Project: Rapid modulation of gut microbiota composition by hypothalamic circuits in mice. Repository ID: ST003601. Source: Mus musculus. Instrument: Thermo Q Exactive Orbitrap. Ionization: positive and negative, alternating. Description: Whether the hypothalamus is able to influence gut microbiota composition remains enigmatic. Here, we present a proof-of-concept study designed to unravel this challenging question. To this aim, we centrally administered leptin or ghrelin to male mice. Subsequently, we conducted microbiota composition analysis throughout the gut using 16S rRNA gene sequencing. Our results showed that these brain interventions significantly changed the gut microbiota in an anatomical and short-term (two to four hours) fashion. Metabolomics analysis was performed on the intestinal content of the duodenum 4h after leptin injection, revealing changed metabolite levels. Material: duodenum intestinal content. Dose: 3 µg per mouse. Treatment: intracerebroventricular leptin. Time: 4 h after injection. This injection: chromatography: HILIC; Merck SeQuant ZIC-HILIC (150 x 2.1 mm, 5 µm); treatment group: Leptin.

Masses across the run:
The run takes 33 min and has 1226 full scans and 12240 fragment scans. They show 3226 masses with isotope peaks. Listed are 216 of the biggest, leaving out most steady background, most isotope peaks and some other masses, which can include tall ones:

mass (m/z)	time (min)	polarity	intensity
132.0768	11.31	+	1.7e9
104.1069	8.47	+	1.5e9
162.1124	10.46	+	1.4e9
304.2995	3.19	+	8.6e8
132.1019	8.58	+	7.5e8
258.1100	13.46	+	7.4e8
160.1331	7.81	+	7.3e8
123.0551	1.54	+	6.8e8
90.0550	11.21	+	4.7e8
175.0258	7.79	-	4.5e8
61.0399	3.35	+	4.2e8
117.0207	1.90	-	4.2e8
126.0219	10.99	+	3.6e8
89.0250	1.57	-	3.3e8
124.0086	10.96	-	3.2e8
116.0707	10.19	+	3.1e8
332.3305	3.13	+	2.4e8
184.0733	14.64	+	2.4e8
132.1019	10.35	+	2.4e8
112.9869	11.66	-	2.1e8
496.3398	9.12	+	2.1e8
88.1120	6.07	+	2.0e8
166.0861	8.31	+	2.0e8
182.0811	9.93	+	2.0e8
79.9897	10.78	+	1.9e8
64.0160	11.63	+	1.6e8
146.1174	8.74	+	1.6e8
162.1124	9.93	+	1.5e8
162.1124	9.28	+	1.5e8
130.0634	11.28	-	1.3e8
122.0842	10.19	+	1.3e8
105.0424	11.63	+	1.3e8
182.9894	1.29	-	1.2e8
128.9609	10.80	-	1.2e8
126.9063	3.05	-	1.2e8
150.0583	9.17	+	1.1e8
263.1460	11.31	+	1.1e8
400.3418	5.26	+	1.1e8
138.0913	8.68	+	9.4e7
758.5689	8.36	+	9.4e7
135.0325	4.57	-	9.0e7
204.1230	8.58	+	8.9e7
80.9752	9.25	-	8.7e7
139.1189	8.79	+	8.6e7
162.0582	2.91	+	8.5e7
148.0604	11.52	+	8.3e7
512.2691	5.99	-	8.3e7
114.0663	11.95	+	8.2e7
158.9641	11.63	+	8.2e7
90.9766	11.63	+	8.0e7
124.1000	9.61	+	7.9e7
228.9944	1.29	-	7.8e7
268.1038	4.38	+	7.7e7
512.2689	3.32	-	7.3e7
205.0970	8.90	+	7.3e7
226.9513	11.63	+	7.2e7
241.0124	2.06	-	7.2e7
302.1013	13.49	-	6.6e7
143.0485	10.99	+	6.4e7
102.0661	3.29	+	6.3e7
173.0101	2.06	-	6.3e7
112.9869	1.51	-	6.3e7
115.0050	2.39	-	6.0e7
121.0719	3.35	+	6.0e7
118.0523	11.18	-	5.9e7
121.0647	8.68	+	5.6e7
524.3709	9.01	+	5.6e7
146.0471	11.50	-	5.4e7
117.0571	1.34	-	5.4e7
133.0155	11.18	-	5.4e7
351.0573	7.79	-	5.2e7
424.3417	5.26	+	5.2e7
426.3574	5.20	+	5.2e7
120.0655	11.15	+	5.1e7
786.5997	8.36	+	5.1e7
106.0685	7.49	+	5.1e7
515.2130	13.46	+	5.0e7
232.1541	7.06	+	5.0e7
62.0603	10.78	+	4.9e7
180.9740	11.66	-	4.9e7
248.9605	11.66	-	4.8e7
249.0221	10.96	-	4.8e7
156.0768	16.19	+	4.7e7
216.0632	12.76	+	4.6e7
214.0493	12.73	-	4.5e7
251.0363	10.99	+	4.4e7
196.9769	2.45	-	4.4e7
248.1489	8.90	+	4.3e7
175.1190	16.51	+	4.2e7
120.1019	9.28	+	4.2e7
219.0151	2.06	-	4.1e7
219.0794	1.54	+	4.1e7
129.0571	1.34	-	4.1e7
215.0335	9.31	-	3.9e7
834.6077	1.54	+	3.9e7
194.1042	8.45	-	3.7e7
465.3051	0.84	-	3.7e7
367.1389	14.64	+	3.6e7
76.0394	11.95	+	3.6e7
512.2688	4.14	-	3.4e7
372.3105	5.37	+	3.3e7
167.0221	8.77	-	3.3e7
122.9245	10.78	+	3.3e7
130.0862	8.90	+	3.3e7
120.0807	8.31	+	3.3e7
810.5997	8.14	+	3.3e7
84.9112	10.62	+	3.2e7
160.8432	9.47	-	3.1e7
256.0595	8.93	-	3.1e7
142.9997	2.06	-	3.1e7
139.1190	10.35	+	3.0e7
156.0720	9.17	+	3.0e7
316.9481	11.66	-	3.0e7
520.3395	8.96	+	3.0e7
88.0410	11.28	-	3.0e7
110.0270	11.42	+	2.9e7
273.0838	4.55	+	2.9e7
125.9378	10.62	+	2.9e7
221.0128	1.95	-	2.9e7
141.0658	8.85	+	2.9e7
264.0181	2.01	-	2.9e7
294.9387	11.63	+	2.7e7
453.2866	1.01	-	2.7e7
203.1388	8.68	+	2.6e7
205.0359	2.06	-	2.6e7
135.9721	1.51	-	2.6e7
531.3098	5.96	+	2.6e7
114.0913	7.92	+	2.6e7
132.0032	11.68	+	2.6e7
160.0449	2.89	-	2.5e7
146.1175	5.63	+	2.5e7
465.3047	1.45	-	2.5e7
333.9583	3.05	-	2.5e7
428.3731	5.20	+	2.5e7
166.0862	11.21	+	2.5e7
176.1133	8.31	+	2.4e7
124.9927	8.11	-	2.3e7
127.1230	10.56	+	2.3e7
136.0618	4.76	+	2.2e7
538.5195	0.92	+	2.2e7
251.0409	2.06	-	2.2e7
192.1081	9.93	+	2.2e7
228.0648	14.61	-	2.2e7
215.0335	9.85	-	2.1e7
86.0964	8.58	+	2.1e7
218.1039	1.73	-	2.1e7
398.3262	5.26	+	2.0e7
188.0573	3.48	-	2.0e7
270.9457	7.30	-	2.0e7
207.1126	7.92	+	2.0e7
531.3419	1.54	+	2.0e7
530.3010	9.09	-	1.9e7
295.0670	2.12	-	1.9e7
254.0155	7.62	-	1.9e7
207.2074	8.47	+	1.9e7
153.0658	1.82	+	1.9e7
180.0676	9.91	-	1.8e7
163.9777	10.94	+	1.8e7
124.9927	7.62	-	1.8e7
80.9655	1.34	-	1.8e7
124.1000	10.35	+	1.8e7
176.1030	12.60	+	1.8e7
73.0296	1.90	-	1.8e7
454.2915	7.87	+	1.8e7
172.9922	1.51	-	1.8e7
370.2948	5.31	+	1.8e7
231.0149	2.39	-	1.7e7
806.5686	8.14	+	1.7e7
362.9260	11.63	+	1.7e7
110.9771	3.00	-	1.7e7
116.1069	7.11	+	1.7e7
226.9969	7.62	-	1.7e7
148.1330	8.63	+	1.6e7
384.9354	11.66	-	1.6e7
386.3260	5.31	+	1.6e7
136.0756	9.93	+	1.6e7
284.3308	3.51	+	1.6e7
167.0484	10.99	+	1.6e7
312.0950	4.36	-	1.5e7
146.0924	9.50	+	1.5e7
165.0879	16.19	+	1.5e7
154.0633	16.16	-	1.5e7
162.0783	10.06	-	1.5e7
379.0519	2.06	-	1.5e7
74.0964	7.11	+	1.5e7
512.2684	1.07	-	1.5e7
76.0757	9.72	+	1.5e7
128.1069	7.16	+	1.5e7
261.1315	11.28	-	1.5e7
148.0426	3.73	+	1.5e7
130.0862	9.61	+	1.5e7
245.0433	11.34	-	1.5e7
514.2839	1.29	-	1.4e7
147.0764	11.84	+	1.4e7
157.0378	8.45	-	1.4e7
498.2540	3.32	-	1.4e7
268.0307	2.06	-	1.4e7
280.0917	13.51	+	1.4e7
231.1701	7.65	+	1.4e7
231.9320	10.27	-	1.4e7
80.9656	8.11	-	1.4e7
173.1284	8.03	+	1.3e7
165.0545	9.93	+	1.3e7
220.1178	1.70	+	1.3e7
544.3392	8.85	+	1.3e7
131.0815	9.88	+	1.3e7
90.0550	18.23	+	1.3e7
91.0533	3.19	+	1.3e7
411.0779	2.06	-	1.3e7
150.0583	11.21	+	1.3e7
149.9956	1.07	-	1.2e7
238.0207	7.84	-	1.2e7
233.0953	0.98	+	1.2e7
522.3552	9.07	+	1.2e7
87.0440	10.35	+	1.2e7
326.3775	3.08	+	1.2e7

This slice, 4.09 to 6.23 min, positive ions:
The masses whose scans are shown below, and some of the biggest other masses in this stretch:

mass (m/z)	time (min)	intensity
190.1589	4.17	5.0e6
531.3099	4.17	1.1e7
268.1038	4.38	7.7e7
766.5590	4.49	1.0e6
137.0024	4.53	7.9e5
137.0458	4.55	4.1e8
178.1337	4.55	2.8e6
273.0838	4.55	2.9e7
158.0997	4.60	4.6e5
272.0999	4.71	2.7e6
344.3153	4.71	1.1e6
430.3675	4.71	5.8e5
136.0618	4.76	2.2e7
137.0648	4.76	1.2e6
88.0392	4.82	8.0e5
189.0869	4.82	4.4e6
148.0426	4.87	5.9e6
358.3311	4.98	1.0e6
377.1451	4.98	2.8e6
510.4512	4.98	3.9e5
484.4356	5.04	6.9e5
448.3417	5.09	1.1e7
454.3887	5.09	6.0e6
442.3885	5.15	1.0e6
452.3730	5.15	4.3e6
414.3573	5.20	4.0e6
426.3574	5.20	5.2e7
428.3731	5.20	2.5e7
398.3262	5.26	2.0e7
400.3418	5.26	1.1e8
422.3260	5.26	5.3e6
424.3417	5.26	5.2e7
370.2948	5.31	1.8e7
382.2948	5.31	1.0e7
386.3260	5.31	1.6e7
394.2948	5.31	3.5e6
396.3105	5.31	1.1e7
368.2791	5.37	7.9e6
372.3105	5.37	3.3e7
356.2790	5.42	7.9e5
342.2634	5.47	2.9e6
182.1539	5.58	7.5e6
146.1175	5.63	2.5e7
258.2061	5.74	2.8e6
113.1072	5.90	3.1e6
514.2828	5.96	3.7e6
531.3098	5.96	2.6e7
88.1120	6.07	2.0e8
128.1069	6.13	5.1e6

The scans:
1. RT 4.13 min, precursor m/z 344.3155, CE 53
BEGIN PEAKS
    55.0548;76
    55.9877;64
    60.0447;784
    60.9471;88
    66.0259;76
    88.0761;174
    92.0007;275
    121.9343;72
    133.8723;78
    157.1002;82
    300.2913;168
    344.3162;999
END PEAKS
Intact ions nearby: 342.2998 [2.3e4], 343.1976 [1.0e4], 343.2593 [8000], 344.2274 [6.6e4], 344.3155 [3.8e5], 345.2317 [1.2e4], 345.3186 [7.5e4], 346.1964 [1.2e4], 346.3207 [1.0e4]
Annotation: Ion formula C20H42NO3+; adduct and structure open. This scan alone may not settle the call.
Peak formulas, by exact mass: 344.3162: C20H42NO3+ precursor; 88.0761: C4H10NO+; 60.0447: C2H6NO+; 55.0548: C4H7+

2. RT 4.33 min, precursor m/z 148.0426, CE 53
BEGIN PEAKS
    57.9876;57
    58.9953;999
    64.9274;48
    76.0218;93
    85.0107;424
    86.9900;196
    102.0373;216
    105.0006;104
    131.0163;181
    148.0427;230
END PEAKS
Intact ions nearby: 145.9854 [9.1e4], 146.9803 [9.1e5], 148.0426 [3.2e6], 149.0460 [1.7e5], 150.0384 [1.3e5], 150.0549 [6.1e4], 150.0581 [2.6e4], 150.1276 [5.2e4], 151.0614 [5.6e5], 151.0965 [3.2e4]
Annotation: Likely 2-methyl-1,3-thiazolidine-4-carboxylic acid, CC1NC(C(=O)O)CS1 (C5H9NO2S, [M+H]+). Likely class: Carboxylic acids and derivatives.
Peak formulas, by exact mass: 148.0427: C5H10NO2S+ precursor; 131.0163: C5H7O2S+ loss of NH3; 105.0006: C3H5O2S+ loss of C2H5N; 102.0373: C4H8NS+ loss of CH2O2; 86.9900: C3H3OS+ loss of C2H7NO; 85.0107: C4H5S+ loss of CH5NO2; 76.0218: C2H6NS+ loss of C3H4O2; 58.9953: C2H3S+ loss of C3H7NO2
Ranked candidates for C5H9NO2S [M+H]+: 0.71 2-methyl-1,3-thiazolidine-4-carboxylic acid, CC1NC(C(=O)O)CS1; 0.29 other

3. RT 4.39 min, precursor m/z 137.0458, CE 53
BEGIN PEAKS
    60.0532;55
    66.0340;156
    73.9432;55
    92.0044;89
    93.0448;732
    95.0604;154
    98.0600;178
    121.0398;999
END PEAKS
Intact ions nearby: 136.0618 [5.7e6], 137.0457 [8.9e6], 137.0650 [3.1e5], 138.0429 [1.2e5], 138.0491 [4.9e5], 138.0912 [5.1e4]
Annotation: C5H5N4O+; most likely C5H4N4O as [M+H]+. No structure assigned. Much of the strong signal is not assigned to this ion.

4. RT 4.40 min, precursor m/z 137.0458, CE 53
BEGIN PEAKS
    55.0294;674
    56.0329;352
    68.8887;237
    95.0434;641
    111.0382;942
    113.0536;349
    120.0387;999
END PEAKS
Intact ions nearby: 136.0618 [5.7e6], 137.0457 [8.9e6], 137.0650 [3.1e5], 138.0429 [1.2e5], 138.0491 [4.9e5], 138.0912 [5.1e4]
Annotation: Ion formula C5H5N4O+; adduct and structure open. This scan alone may not settle the call. Much of the strong signal is not assigned to this ion.

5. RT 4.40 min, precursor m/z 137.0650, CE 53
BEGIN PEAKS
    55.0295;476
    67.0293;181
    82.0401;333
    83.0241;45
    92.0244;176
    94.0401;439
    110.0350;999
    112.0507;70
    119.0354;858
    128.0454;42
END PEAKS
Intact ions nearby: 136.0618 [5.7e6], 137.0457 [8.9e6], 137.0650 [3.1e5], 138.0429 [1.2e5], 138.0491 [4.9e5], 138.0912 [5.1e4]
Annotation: Ion formula C5H6N5+; adduct and structure open. Likely class: Imidazopyrimidines. What was isolated is the M+1 isotope of that ion. The spectrum may be mixed.

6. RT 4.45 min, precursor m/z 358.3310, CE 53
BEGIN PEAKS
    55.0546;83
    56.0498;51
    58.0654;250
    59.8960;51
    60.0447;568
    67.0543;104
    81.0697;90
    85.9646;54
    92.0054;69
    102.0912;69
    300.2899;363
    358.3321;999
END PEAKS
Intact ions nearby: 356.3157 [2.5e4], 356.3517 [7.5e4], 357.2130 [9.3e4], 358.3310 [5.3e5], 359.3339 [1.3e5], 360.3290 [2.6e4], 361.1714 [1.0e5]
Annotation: Best ion formula, uncertain: C21H44NO3+.
Peak formulas, by exact mass: 358.3321: C21H44NO3+ precursor; 300.2899: C18H38NO2+ loss of C3H6O; 102.0912: C5H12NO+; 81.0697: C6H9+; 67.0543: C5H7+; 60.0447: C2H6NO+; 58.0654: C3H8N+; 56.0498: C3H6N+; 55.0546: C4H7+

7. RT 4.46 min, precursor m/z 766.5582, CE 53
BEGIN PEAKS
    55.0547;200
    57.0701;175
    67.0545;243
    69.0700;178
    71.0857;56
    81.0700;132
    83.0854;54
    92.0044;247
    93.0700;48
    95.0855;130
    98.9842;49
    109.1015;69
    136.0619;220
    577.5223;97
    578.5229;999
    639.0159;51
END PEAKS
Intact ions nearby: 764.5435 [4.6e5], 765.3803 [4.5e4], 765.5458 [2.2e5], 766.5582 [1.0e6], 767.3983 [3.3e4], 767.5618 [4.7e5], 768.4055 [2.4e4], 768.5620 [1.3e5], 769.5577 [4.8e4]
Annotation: Ion formula C40H81NO10P+; adduct and structure open. This scan alone may not settle the call.

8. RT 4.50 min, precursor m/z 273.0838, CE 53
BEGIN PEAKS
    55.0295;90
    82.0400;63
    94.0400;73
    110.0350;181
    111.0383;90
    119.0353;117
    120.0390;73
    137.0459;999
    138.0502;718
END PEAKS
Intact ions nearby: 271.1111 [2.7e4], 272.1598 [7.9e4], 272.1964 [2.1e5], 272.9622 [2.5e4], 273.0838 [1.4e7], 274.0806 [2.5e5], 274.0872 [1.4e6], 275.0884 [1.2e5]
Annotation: Elutes with scan 3, and the two masses fit one molecule, C5H4N4O, as [M+H]+ there and [2M+H]+ here. The ion is then C10H9N8O2+.
Peak formulas, by exact mass: 137.0459: C5H5N4O+ loss of C5H4N4O; 119.0353: C5H3N4+ loss of C5H6N4O2; 110.0350: C4H4N3O+ loss of C6H5N5O; 94.0400: C4H4N3+ loss of C6H5N5O2; 82.0400: C3H4N3+ loss of C7H5N5O2; 55.0295: C2H3N2+

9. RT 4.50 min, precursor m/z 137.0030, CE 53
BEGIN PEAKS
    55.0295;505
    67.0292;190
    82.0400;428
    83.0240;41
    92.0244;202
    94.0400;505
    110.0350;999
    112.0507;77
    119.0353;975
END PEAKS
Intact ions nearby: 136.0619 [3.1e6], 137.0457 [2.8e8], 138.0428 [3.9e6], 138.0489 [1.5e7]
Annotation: By mass alone: 92.0244 C4H2N3+, 55.0295 C2H3N2+. The spectrum may be mixed.

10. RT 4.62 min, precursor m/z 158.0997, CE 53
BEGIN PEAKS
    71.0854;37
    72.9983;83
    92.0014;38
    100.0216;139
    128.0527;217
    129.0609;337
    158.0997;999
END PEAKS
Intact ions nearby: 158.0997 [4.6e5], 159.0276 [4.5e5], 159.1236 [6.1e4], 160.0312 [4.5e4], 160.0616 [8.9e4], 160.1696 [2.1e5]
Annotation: Ion formula C8H16NS+; adduct and structure open.
Peak formulas, by exact mass: 158.0997: C8H16NS+ precursor; 128.0527: C6H10NS+ loss of C2H6; 100.0216: C4H6NS+ loss of C4H10; 71.0854: C5H11+ loss of C3H5NS
Ranked candidates for C8H15NS [M+H]+: 0.12 2-pentan-3-yl-4,5-dihydro-1,3-thiazole, CCC(CC)C1=NCCS1; 0.05 2-butan-2-yl-5,6-dihydro-4H-1,3-thiazine, CCC(C)C1=NCCCS1; 0.83 other

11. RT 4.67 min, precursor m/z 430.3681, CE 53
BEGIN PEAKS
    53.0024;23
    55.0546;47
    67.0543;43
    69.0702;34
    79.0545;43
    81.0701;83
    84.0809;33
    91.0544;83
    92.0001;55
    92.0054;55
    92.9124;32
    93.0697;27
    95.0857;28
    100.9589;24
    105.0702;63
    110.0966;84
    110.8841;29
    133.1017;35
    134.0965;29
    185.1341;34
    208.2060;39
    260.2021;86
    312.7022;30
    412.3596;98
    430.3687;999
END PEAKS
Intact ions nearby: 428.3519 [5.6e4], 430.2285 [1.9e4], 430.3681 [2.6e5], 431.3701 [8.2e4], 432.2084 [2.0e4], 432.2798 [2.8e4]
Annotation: Best ion formula, uncertain: C28H48NO2+.
Peak formulas, by exact mass: 430.3687: C28H48NO2+ precursor; 260.2021: C17H26NO+ loss of C11H22O; 208.2060: C14H26N+; 134.0965: C9H12N+; 133.1017: C10H13+; 110.0966: C7H12N+; 105.0702: C8H9+; 95.0857: C7H11+; 93.0697: C7H9+; 91.0544: C7H7+; 84.0809: C5H10N+; 81.0701: C6H9+; 79.0545: C6H7+; 69.0702: C5H9+; 67.0543: C5H7+; 55.0546: C4H7+; 53.0024: C3HO+

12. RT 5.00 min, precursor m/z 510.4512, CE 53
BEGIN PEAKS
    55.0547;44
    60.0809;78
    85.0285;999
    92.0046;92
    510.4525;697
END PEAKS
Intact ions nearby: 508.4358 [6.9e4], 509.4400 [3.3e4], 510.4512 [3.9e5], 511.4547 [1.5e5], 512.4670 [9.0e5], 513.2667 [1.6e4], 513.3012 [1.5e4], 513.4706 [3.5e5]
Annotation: Ion formula C31H60NO4+; adduct and structure open. Likely class: Fatty Acyls.
Peak formulas, by exact mass: 510.4525: C31H60NO4+ precursor; 85.0285: C4H5O2+; 60.0809: C3H10N+; 55.0547: C4H7+

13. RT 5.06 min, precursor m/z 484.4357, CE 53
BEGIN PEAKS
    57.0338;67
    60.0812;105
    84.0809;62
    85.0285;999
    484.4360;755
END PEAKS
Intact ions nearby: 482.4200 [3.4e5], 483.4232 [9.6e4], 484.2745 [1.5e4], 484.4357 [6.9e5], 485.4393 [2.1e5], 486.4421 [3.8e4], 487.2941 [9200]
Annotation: Ion formula C29H58NO4+; adduct and structure open. Likely class: Fatty Acyls.
Peak formulas, by exact mass: 484.4360: C29H58NO4+ precursor; 85.0285: C4H5O2+; 84.0809: C5H10N+; 60.0812: C3H10N+; 57.0338: C3H5O+

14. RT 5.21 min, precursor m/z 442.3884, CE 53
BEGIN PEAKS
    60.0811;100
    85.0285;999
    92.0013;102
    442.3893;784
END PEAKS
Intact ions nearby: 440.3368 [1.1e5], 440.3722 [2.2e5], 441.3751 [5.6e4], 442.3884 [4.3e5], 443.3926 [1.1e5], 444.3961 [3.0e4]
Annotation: Ion formula C26H52NO4+; adduct and structure open. Likely class: Fatty Acyls.
Peak formulas, by exact mass: 442.3893: C26H52NO4+ precursor; 85.0285: C4H5O2+; 60.0811: C3H10N+

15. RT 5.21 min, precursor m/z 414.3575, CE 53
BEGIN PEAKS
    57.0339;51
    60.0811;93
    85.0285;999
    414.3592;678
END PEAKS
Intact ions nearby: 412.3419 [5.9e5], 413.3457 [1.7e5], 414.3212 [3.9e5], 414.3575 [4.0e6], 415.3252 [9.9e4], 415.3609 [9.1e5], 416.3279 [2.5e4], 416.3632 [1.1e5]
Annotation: acylcarnitine; CAR 17:0; C24H47NO4; [M+H]+.
Peak formulas, by exact mass: 414.3592: C24H48NO4+ precursor; 85.0285: C4H5O2+; 60.0811: C3H10N+; 57.0339: C3H5O+

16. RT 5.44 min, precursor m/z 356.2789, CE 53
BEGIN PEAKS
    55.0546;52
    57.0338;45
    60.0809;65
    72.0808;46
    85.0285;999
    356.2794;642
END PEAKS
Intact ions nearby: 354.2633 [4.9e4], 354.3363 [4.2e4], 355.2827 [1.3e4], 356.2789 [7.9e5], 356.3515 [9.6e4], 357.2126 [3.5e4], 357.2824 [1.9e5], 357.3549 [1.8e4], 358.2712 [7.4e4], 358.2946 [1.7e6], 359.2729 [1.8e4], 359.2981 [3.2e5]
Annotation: Ion formula C20H38NO4+; adduct and structure open. Likely class: Fatty Acyls.
Peak formulas, by exact mass: 356.2794: C20H38NO4+ precursor; 85.0285: C4H5O2+; 72.0808: C4H10N+; 60.0809: C3H10N+; 57.0338: C3H5O+; 55.0546: C4H7+

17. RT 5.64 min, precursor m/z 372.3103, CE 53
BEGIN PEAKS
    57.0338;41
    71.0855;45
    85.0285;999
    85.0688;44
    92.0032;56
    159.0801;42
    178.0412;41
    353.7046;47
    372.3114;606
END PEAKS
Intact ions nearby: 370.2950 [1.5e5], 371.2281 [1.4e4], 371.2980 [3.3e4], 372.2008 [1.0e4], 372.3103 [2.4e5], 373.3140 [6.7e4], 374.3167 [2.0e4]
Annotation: Best ion formula, uncertain: C21H42NO4+. Likely class: Fatty Acyls.
Peak formulas, by exact mass: 372.3114: C21H42NO4+ precursor; 159.0801: C11H11O+; 85.0285: C4H5O2+; 71.0855: C5H11+; 57.0338: C3H5O+

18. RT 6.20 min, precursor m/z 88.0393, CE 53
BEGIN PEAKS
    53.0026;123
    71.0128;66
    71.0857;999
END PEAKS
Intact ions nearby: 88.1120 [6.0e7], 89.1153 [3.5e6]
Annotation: Ion formula C3H6NO2+; adduct and structure open. Much of the strong signal is not assigned to this ion. The spectrum may be mixed.

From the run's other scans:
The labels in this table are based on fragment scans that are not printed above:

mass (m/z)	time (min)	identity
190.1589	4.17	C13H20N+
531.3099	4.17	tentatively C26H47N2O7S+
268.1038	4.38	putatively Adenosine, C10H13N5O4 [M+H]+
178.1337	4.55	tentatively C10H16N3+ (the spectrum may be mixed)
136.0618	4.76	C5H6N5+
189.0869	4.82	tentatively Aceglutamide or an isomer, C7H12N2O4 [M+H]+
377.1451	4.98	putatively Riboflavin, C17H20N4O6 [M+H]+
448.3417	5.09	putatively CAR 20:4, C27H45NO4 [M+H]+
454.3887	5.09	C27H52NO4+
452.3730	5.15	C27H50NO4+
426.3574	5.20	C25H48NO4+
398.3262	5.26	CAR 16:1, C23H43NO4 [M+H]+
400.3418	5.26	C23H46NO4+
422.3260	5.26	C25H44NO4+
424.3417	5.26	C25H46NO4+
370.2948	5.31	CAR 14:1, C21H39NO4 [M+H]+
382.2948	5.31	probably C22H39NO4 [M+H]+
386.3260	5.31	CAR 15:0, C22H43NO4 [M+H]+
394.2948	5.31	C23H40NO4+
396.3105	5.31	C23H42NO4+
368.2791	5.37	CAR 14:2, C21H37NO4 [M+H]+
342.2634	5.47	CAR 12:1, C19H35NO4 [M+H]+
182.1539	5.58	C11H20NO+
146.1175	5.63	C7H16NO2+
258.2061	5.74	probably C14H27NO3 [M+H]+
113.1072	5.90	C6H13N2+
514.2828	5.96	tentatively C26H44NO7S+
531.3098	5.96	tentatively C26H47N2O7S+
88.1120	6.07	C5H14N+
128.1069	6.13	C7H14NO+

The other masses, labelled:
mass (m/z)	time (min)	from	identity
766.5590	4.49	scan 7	probably C40H81NO10P+
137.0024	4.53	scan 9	unknown
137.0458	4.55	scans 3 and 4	probably C5H4N4O [M+H]+ (the spectrum may be mixed)
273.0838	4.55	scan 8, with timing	probably [2M+H]+ of the molecule that gives 137.0458 (C5H4N4O)
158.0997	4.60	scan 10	C8H16NS+
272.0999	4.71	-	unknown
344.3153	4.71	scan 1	probably C20H42NO3+
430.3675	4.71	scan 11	tentatively C28H48NO2+
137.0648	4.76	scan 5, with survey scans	probably an isotope peak of 136.0618
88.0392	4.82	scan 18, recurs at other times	probably C3H6NO2+ (the spectrum may be mixed) (perhaps background, or a peak's tail)
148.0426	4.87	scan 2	likely 2-methyl-1,3-thiazolidine-4-carboxylic acid, C5H9NO2S [M+H]+
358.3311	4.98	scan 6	tentatively C21H44NO3+
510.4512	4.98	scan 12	C31H60NO4+
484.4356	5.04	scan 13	C29H58NO4+
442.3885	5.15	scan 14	C26H52NO4+
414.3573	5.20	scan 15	CAR 17:0, C24H47NO4 [M+H]+
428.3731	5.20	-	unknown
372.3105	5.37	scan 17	tentatively C21H42NO4+
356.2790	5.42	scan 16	C20H38NO4+

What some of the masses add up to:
- At 4.55 min, 2 masses probably come from one molecule, C5H4N4O: 137.0458 [M+H]+ and 273.0838 [2M+H]+.